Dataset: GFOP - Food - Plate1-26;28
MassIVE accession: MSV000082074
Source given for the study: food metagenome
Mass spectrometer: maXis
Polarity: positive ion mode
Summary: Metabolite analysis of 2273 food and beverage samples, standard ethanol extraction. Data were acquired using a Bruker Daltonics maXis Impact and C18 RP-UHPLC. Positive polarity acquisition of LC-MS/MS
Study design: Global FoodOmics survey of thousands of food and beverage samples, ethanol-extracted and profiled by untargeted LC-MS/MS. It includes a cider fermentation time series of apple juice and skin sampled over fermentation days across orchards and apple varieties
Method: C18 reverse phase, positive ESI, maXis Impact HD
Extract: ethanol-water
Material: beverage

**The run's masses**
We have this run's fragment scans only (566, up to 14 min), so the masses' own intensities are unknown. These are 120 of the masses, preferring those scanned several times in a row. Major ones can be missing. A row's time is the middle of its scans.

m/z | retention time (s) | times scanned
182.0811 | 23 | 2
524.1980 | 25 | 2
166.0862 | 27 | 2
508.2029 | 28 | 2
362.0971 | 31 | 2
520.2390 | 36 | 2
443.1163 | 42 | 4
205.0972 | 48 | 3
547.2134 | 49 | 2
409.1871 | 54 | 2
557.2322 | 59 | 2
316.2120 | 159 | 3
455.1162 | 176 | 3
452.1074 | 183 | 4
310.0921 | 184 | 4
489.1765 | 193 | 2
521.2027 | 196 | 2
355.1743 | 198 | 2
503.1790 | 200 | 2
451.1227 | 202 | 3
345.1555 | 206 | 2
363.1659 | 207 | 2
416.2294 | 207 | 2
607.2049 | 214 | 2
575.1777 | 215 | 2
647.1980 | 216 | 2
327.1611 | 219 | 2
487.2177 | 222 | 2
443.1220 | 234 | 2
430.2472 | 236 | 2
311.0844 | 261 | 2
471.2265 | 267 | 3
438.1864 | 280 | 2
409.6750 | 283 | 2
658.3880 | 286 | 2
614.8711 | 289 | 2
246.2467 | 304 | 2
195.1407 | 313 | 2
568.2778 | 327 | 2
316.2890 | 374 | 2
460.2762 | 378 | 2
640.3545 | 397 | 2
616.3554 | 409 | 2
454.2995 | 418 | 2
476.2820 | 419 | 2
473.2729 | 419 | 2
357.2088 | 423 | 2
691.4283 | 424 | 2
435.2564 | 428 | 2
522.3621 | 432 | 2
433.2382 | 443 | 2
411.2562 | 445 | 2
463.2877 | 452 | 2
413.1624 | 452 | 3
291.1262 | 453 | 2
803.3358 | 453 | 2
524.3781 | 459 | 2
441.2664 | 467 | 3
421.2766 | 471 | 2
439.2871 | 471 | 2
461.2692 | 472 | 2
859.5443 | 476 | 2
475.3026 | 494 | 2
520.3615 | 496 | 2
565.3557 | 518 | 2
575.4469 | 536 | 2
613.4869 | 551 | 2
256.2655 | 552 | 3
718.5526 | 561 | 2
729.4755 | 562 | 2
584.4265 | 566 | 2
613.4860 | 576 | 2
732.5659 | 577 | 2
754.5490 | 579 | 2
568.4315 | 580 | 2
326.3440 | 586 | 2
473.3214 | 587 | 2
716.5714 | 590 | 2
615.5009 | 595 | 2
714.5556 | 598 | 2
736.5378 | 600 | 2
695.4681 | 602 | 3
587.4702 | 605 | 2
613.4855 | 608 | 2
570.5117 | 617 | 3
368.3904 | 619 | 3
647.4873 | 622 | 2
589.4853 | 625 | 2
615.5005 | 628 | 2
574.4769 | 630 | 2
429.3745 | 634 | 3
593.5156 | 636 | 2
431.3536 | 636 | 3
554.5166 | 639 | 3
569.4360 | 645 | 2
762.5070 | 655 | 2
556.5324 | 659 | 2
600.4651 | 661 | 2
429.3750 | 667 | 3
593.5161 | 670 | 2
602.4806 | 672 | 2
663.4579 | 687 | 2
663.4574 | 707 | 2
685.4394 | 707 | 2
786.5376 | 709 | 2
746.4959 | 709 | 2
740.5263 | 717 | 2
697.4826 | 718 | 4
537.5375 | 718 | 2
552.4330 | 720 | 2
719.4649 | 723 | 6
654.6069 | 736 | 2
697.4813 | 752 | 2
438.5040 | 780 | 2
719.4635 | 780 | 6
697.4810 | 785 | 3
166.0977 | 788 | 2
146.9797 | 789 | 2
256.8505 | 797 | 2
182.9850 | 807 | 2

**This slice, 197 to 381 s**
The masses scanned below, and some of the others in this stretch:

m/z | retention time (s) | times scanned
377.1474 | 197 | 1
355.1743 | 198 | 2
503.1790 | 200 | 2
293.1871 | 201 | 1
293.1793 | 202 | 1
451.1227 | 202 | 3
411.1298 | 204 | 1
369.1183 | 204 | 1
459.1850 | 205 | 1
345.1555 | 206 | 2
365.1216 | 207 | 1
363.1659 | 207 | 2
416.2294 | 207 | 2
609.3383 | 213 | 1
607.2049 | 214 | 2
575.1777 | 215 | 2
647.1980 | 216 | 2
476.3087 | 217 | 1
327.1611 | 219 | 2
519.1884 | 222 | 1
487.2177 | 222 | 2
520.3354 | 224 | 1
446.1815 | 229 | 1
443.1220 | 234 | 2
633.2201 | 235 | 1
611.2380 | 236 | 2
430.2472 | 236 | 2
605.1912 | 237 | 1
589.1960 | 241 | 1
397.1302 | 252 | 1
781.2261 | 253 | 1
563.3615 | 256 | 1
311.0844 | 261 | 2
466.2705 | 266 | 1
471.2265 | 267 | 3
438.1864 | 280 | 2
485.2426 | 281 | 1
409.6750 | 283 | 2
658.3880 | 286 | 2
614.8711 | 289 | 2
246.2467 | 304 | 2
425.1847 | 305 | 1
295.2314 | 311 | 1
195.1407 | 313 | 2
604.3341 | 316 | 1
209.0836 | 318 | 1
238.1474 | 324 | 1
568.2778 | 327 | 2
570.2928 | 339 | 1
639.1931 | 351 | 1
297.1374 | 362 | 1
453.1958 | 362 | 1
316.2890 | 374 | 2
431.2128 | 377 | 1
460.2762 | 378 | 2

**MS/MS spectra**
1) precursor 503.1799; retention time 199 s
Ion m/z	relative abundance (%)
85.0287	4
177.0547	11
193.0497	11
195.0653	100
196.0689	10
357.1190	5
Ion C22H31O13+, likely [M+H]+ of C22H30O13; structure open. Confidence 0.91.
Possible structures for C22H30O13 [M+H]+ (probability):
- C=CC1C2=CCOC(=O)C2=COC1OC1OC(COC2OC(C)C(O)C(O)C2O)C(O)C(O)C1O (in silico) 20%
- Clemomandshuricoside B, COc1cc(C=CC(=O)OC2OC(COC3OC(C)C(O)C(O)C3O)C(O)C(O)C2O)ccc1O 5%
- none of these 75%
Annotated peaks:
- 85.0287 = C4H5O2+
- 177.0547 = C10H9O3+
- 193.0497 = C10H9O4+
- 195.0653 = C10H11O4+
- 357.1190 = C16H21O9+ (C6H10O4 lost)

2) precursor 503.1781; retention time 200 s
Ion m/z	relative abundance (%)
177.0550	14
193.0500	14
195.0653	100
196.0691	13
Ion C22H31O13+, likely [M+H]+ of C22H30O13; structure open. Confidence 0.91.
Possible structures for C22H30O13 [M+H]+ (probability):
- C=CC1C2=CCOC(=O)C2=COC1OC1OC(COC2OC(C)C(O)C(O)C2O)C(O)C(O)C1O (in silico) 20%
- Clemomandshuricoside B, COc1cc(C=CC(=O)OC2OC(COC3OC(C)C(O)C(O)C3O)C(O)C(O)C2O)ccc1O 5%
- none of these 75%
Annotated peaks:
- 177.0550 = C10H9O3+
- 193.0500 = C10H9O4+
- 195.0653 = C10H11O4+

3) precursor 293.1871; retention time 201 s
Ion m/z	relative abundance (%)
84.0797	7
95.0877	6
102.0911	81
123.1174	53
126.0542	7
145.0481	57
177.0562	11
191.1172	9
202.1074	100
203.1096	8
By mass alone: 123.1174 C9H15+, 84.0797 C5H10N+.

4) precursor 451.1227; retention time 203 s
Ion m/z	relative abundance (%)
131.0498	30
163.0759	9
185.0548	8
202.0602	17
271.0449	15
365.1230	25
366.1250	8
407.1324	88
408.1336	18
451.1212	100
Ion C19H24NaO11+, likely [M+Na]+ of C19H24O11; structure open. Confidence 0.90.
Possible structures for C19H24O11 [M+Na]+ (probability):
- COc1cc(C=CCO)ccc1OC1OC(COC(=O)CC(=O)O)C(O)C(O)C1O (in silico) 19%
- none of these 81%
Annotated peaks:
- 131.0498 = C9H7O+
- 163.0759 = C10H11O2+
- 202.0602 = C10H11NaO3+•
- 271.0449 = C11H11O8+ (C8H13NaO3 lost)
- 407.1324 = C18H24NaO9+ (CO2 lost)
- 451.1212 = precursor

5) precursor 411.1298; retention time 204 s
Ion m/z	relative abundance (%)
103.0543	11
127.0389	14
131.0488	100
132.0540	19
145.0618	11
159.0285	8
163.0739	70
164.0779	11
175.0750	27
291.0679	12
Tentative composition C19H23O10+. A better scan would help confirm this. Confidence 0.77.
Annotated peaks:
- 103.0543 = C8H7+
- 127.0389 = C6H7O3+
- 131.0488 = C9H7O+
- 159.0285 = C6H7O5+
- 175.0750 = C11H11O2+

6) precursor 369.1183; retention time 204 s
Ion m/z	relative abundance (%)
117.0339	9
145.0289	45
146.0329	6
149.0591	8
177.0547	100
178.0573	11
[M+H]+ of C17H20O9: 3-O-Feruloylquinic acid, COc1cc(C=CC(=O)OC2CC(O)(C(=O)O)CC(O)C2O)ccc1O, or an isomer much like it. Confidence 0.96. Class: Organooxygen compounds.
Possible structures for C17H20O9 [M+H]+ (probability):
- 3-O-Feruloylquinic acid, COc1cc(C=CC(=O)OC2CC(O)(C(=O)O)CC(O)C2O)ccc1O 34%
- COc1ccc(C=CC(=O)OC2CC(O)(C(=O)O)CC(O)C2O)cc1O 8%
- 4-Feruloylquinic acid, COc1cc(C=CC(=O)OC2C(O)CC(O)(C(=O)O)CC2O)ccc1O 4%
- none of these 54%
Annotated peaks:
- 117.0339 = C8H5O+
- 145.0289 = C9H5O2+
- 149.0591 = C9H9O2+
- 177.0547 = C10H9O3+ (C7H12O6 lost)

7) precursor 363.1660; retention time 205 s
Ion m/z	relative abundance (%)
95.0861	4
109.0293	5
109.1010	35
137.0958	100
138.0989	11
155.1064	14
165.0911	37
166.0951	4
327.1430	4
The ion is C16H27O9+. Confidence 0.98.
Annotated peaks:
- 95.0861 = C7H11+
- 109.0293 = C6H5O2+
- 109.1010 = C8H13+
- 137.0958 = C9H13O+
- 155.1064 = C9H15O2+
- 165.0911 = C10H13O2+ (C6H14O7 lost)
- 327.1430 = C16H23O7+ (2 H2O lost)

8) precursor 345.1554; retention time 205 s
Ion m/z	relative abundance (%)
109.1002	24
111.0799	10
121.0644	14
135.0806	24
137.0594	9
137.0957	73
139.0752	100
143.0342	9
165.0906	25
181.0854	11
The ion is C16H25O8+. Confidence 0.98.
Annotated peaks:
- 109.1002 = C8H13+
- 111.0799 = C7H11O+
- 121.0644 = C8H9O+
- 135.0806 = C9H11O+
- 137.0594 = C8H9O2+
- 137.0957 = C9H13O+
- 139.0752 = C8H11O2+
- 143.0342 = C6H7O4+
- 165.0906 = C10H13O2+ (C6H12O6 lost)
- 181.0854 = C10H13O3+ (C6H12O5 lost)

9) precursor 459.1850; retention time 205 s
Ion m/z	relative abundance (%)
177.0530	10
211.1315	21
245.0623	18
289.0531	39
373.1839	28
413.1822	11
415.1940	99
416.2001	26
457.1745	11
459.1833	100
Ion C19H32NaO11+, likely [M+Na]+ of C19H32O11; structure open. Confidence 0.94.
Annotated peaks:
- 177.0530 = C8H10NaO3+
- 245.0623 = C8H14NaO7+
- 373.1839 = C16H30NaO8+ (C3H2O3 lost)
- 415.1940 = C18H32NaO9+ (CO2 lost)
- 459.1833 = precursor

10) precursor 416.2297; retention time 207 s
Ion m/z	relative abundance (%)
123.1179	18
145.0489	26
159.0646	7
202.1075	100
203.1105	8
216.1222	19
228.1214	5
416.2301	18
Ion C20H34NO8+, likely [M+H]+ of C20H33NO8; structure open. Confidence 0.94.
Possible structures for C20H33NO8 [M+H]+ (probability):
- COC(=O)CCC(=O)OC1CC(C)(C)N(CCOC(=O)CCC(=O)O)C(C)(C)C1 (in silico) 21%
- none of these 79%
Annotated peaks:
- 145.0489 = C6H9O4+
- 159.0646 = C7H11O4+
- 202.1075 = C9H16NO4+
- 216.1222 = C10H18NO4+
- 228.1214 = C11H18NO4+ (C9H16O4 lost)
- 416.2301 = precursor

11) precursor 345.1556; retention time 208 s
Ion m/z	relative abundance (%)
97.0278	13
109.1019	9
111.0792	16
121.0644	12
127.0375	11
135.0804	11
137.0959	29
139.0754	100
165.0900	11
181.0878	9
The ion is C16H25O8+. Confidence 0.92.
Annotated peaks:
- 97.0278 = C5H5O2+
- 109.1019 = C8H13+
- 121.0644 = C8H9O+
- 135.0804 = C9H11O+
- 137.0959 = C9H13O+
- 139.0754 = C8H11O2+
- 165.0900 = C10H13O2+ (C6H12O6 lost)

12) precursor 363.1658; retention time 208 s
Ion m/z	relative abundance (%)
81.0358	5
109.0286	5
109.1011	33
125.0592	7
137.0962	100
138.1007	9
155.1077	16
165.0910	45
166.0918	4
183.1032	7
The ion is C16H27O9+. Confidence 0.98.
Annotated peaks:
- 109.0286 = C6H5O2+
- 109.1011 = C8H13+
- 125.0592 = C7H9O2+
- 137.0962 = C9H13O+
- 155.1077 = C9H15O2+
- 165.0910 = C10H13O2+ (C6H14O7 lost)

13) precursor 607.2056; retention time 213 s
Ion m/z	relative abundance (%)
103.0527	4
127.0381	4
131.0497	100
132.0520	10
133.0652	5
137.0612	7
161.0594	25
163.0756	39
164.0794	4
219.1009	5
The ion is C29H35O14+. Confidence 1.00.
Annotated peaks:
- 127.0381 = C6H7O3+
- 131.0497 = C9H7O+
- 133.0652 = C9H9O+
- 161.0594 = C10H9O2+
- 163.0756 = C10H11O2+
- 219.1009 = C13H15O3+

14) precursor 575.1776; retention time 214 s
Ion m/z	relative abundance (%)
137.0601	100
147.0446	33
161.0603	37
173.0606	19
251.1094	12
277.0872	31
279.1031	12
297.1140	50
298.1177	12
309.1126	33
The ion is C28H31O13+. Confidence 0.95.
Annotated peaks:
- 137.0601 = C8H9O2+
- 147.0446 = C9H7O2+
- 161.0603 = C10H9O2+
- 173.0606 = C11H9O2+
- 277.0872 = C18H13O3+
- 279.1031 = C18H15O3+
- 297.1140 = C18H17O4+
- 309.1126 = C19H17O4+

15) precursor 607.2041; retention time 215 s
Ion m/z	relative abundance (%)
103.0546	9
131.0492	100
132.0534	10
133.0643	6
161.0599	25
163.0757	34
The ion is C29H35O14+. Confidence 1.00.
Annotated peaks:
- 103.0546 = C8H7+
- 131.0492 = C9H7O+
- 133.0643 = C9H9O+
- 161.0599 = C10H9O2+
- 163.0757 = C10H11O2+

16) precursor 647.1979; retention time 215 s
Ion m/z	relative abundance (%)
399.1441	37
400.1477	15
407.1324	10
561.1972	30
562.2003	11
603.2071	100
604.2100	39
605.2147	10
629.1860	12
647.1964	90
Ion C29H36NaO15+, likely [M+Na]+ of C29H36O15; structure open. Confidence 0.98.
Possible structures for C29H36O15 [M+Na]+ (probability):
- COc1cc(C=CCO)ccc1OC(CO)C(O)c1ccc(OC2OC(COC(=O)CC(=O)O)C(O)C(O)C2O)c(OC)c1 (in silico) 14%
- none of these 86%
Annotated peaks:
- 603.2071 = C28H36NaO13+ (CO2 lost)
- 629.1860 = C29H34NaO14+ (H2O lost)
- 647.1964 = precursor

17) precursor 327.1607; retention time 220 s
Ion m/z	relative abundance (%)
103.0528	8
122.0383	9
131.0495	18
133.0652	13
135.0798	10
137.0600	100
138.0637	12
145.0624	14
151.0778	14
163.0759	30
The ion is C20H23O4+. Confidence 1.00.
Annotated peaks:
- 131.0495 = C9H7O+ (C11H16O3 lost)
- 133.0652 = C9H9O+ (C11H14O3 lost)
- 135.0798 = C9H11O+ (C11H12O3 lost)
- 137.0600 = C8H9O2+ (C12H14O2 lost)
- 163.0759 = C10H11O2+ (C10H12O2 lost)

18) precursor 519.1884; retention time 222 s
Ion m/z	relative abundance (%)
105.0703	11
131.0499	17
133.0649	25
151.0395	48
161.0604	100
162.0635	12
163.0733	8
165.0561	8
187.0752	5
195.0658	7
The ion is C26H31O11+. Confidence 0.98.
Annotated peaks:
- 105.0703 = C8H9+
- 131.0499 = C9H7O+
- 133.0649 = C9H9O+
- 151.0395 = C8H7O3+
- 161.0604 = C10H9O2+
- 187.0752 = C12H11O2+
- 195.0658 = C10H11O4+

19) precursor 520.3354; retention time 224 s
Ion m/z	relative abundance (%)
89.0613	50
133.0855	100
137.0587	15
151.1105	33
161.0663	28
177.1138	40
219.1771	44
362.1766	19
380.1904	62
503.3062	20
Tentative composition C22H50NO12+.

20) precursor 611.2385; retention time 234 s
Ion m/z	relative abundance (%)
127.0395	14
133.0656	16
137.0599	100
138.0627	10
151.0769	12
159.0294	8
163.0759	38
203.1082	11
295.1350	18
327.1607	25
Ion C29H39O14+, likely [M+H]+ of C29H38O14; structure open. Confidence 0.94.
Possible structures for C29H38O14 [M+H]+ (probability):
- COc1cc(CC(CO)C(COC2OC(COC(=O)CC(=O)O)C(O)C(O)C2O)Cc2ccc(O)c(OC)c2)ccc1O (in silico) 18%
- none of these 82%
Annotated peaks:
- 127.0395 = C6H7O3+
- 133.0656 = C9H9O+
- 137.0599 = C8H9O2+
- 159.0294 = C6H7O5+
- 163.0759 = C10H11O2+
- 327.1607 = C20H23O4+

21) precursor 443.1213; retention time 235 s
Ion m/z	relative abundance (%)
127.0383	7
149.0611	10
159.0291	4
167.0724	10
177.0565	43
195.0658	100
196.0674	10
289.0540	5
Tentative formulas, best first: C21H23N4O3S2+ 0.13.

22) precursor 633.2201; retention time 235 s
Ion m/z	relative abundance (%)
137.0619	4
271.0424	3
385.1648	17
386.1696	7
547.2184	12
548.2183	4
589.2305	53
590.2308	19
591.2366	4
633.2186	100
Comes out with scan 20, and the two masses fit one molecule, C29H38O14, as [M+H]+ there and [M+Na]+ here. So this ion is probably C29H38NaO14+.

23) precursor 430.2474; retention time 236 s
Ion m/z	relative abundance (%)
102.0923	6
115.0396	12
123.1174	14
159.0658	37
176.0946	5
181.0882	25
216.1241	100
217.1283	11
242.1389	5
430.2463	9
Likely COC(=O)CCC(=O)OCCN1C(C)(C)CC(OC(=O)CCC(=O)OC)CC1(C)C (C21H35NO8, [M+H]+). Confidence 0.77.
Possible structures for C21H35NO8 [M+H]+ (probability):
- COC(=O)CCC(=O)OCCN1C(C)(C)CC(OC(=O)CCC(=O)OC)CC1(C)C 77%
- none of these 23%
Annotated peaks:
- 102.0923 = C5H12NO+
- 115.0396 = C5H7O3+ (*C(=O)CCC(=O)OC)
- 123.1174 = C9H15+
- 159.0658 = C7H11O4+ (*CCOC(=O)CCC(=O)OC)
- 181.0882 = C13H11N+•
- 216.1241 = C10H18NO4+
- 242.1389 = C12H20NO4+ (C9H16O4 lost)
- 430.2463 = precursor

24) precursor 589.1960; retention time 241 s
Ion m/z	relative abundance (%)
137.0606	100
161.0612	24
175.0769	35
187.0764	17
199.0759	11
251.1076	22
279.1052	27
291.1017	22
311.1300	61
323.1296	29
The ion is C29H33O13+. Confidence 0.99.
Annotated peaks:
- 137.0606 = C8H9O2+
- 187.0764 = C12H11O2+
- 199.0759 = C13H11O2+
- 251.1076 = C17H15O2+
- 279.1052 = C11H19O8+
- 291.1017 = C19H15O3+
- 323.1296 = C20H19O4+

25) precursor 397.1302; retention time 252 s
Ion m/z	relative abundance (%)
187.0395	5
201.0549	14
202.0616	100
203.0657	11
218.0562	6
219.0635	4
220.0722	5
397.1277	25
Ion C20H22NaO7+, likely [M+Na]+ of C20H22O7; structure open. Confidence 0.94.
Possible structures for C20H22O7 [M+Na]+ (probability):
- COc1cc(C(=O)C(CO)Oc2ccc(C=CCO)cc2OC)ccc1O (in silico) 20%
- none of these 80%
Annotated peaks:
- 187.0395 = C11H7O3+
- 201.0549 = C12H9O3+ (C8H13NaO4 lost)
- 202.0616 = C12H10O3+•
- 397.1277 = precursor

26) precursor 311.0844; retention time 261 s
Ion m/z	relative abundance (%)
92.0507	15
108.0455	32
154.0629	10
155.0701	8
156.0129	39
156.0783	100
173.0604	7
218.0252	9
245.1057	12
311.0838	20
Likely Sulfadimethoxine, COc1cc(NS(=O)(=O)c2ccc(N)cc2)nc(OC)n1 or a close isomer (C12H14N4O4S, [M+H]+). Confidence 0.76.
Possible structures for C12H14N4O4S [M+H]+ (probability):
- Sulfadimethoxine, COc1cc(NS(=O)(=O)c2ccc(N)cc2)nc(OC)n1 36%
- Sulfadoxine, COc1ncnc(NS(=O)(=O)c2ccc(N)cc2)c1OC 11%
- sulphamoprine, COc1cc(OC)nc(NS(=O)(=O)c2ccc(N)cc2)n1 4%
- none of these 49%
Annotated peaks:
- 108.0455 = C6H6NO+
- 155.0701 = C8H11O3+ (C4H4N4OS lost)
- 311.0838 = precursor

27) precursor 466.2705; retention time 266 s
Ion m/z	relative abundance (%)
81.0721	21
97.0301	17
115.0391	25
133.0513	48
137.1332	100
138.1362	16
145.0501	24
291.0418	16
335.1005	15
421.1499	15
By mass alone: 137.1332 C10H17+, 115.0391 C5H7O3+.

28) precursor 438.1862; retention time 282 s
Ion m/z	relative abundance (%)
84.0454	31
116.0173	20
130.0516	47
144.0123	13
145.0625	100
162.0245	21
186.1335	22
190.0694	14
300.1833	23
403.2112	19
By mass alone: 84.0454 C4H6NO+. Commonly read as 84.0454 (glutamate or glutamine fragment), though other structures fit.

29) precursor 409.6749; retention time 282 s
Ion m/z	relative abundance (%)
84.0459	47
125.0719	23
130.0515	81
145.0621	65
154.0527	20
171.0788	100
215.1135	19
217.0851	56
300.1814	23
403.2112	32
By mass alone: 125.0719 C6H9N2O+.

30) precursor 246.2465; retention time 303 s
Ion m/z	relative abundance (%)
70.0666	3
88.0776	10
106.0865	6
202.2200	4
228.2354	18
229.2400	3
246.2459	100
Neutral losses: H2O to 228.2354.

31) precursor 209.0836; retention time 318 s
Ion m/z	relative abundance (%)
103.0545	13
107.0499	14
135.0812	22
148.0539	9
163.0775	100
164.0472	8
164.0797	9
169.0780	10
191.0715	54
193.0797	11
Neutral losses: H2O to 191.0715, CH2O2 to 163.0775. By mass alone: 135.0812 C9H11O+, 107.0499 C7H7O+, 103.0545 C8H7+.

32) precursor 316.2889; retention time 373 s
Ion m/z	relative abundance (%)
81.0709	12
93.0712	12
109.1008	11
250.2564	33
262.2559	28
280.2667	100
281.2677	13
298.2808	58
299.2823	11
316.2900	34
Neutral losses: 2 H2O to 280.2667, 3 H2O to 262.2559. By mass alone: 109.1008 C8H13+, 81.0709 C6H9+.

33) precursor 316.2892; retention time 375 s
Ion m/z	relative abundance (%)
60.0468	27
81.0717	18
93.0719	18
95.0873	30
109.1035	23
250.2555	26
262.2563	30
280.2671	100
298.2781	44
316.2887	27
Neutral losses: H2O to 298.2781, 2 H2O to 280.2671, 3 H2O to 262.2563.

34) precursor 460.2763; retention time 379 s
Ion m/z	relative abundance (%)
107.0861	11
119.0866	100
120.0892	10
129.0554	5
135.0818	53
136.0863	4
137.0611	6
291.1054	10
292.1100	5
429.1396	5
By mass alone: 119.0866 C9H11+, 107.0861 C8H11+.

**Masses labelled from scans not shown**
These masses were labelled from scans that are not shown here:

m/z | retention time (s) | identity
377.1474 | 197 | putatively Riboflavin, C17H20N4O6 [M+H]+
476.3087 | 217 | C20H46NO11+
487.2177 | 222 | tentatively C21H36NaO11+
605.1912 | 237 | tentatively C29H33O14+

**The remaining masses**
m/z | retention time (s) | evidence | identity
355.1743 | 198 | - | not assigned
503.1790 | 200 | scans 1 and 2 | probably C22H30O13 [M+H]+
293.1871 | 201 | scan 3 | not assigned
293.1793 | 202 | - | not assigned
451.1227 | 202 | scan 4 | probably C19H24O11 [M+Na]+
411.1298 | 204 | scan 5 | tentatively C19H23O10+
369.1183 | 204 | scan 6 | 3-O-Feruloylquinic acid or an isomer, C17H20O9 [M+H]+
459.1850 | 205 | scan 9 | probably C19H32O11 [M+Na]+
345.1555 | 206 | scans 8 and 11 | C16H25O8+
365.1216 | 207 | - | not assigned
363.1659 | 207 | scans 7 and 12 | C16H27O9+
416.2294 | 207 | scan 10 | probably C20H33NO8 [M+H]+
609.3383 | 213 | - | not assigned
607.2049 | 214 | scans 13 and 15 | C29H35O14+
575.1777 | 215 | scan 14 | C28H31O13+
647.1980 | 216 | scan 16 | probably C29H36O15 [M+Na]+
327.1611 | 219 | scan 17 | C20H23O4+
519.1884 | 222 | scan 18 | C26H31O11+
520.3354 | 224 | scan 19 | tentatively C22H50NO12+
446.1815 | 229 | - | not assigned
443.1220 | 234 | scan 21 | not assigned
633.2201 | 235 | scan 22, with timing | probably [M+Na]+ of the molecule that gives 611.2380 (C29H38O14)
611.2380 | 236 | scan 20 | probably C29H38O14 [M+H]+
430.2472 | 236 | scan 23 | likely COC(=O)CCC(=O)OCCN1C(C)(C)CC(OC(=O)CCC(=O)OC)CC1(C)C, C21H35NO8 [M+H]+, usually a lab contaminant
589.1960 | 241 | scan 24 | C29H33O13+
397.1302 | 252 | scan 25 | probably C20H22O7 [M+Na]+
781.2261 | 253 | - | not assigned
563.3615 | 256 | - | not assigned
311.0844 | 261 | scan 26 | likely Sulfadimethoxine or an isomer, C12H14N4O4S [M+H]+, often an added standard
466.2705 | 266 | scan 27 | not assigned
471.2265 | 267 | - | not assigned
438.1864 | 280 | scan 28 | not assigned
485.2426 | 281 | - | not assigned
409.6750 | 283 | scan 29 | not assigned
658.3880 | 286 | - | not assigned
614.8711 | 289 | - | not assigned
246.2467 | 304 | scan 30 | not assigned
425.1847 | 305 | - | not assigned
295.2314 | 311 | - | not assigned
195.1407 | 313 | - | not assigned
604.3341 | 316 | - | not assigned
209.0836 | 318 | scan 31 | not assigned
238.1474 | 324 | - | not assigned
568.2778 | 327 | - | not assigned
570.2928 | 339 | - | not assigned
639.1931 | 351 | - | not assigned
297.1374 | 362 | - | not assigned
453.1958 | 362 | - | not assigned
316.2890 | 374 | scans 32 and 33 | not assigned
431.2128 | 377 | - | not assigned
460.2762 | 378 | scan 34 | not assigned

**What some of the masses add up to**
- At 236 s, 2 masses probably come from one molecule, C29H38O14: 611.2380 [M+H]+ and 633.2201 [M+Na]+.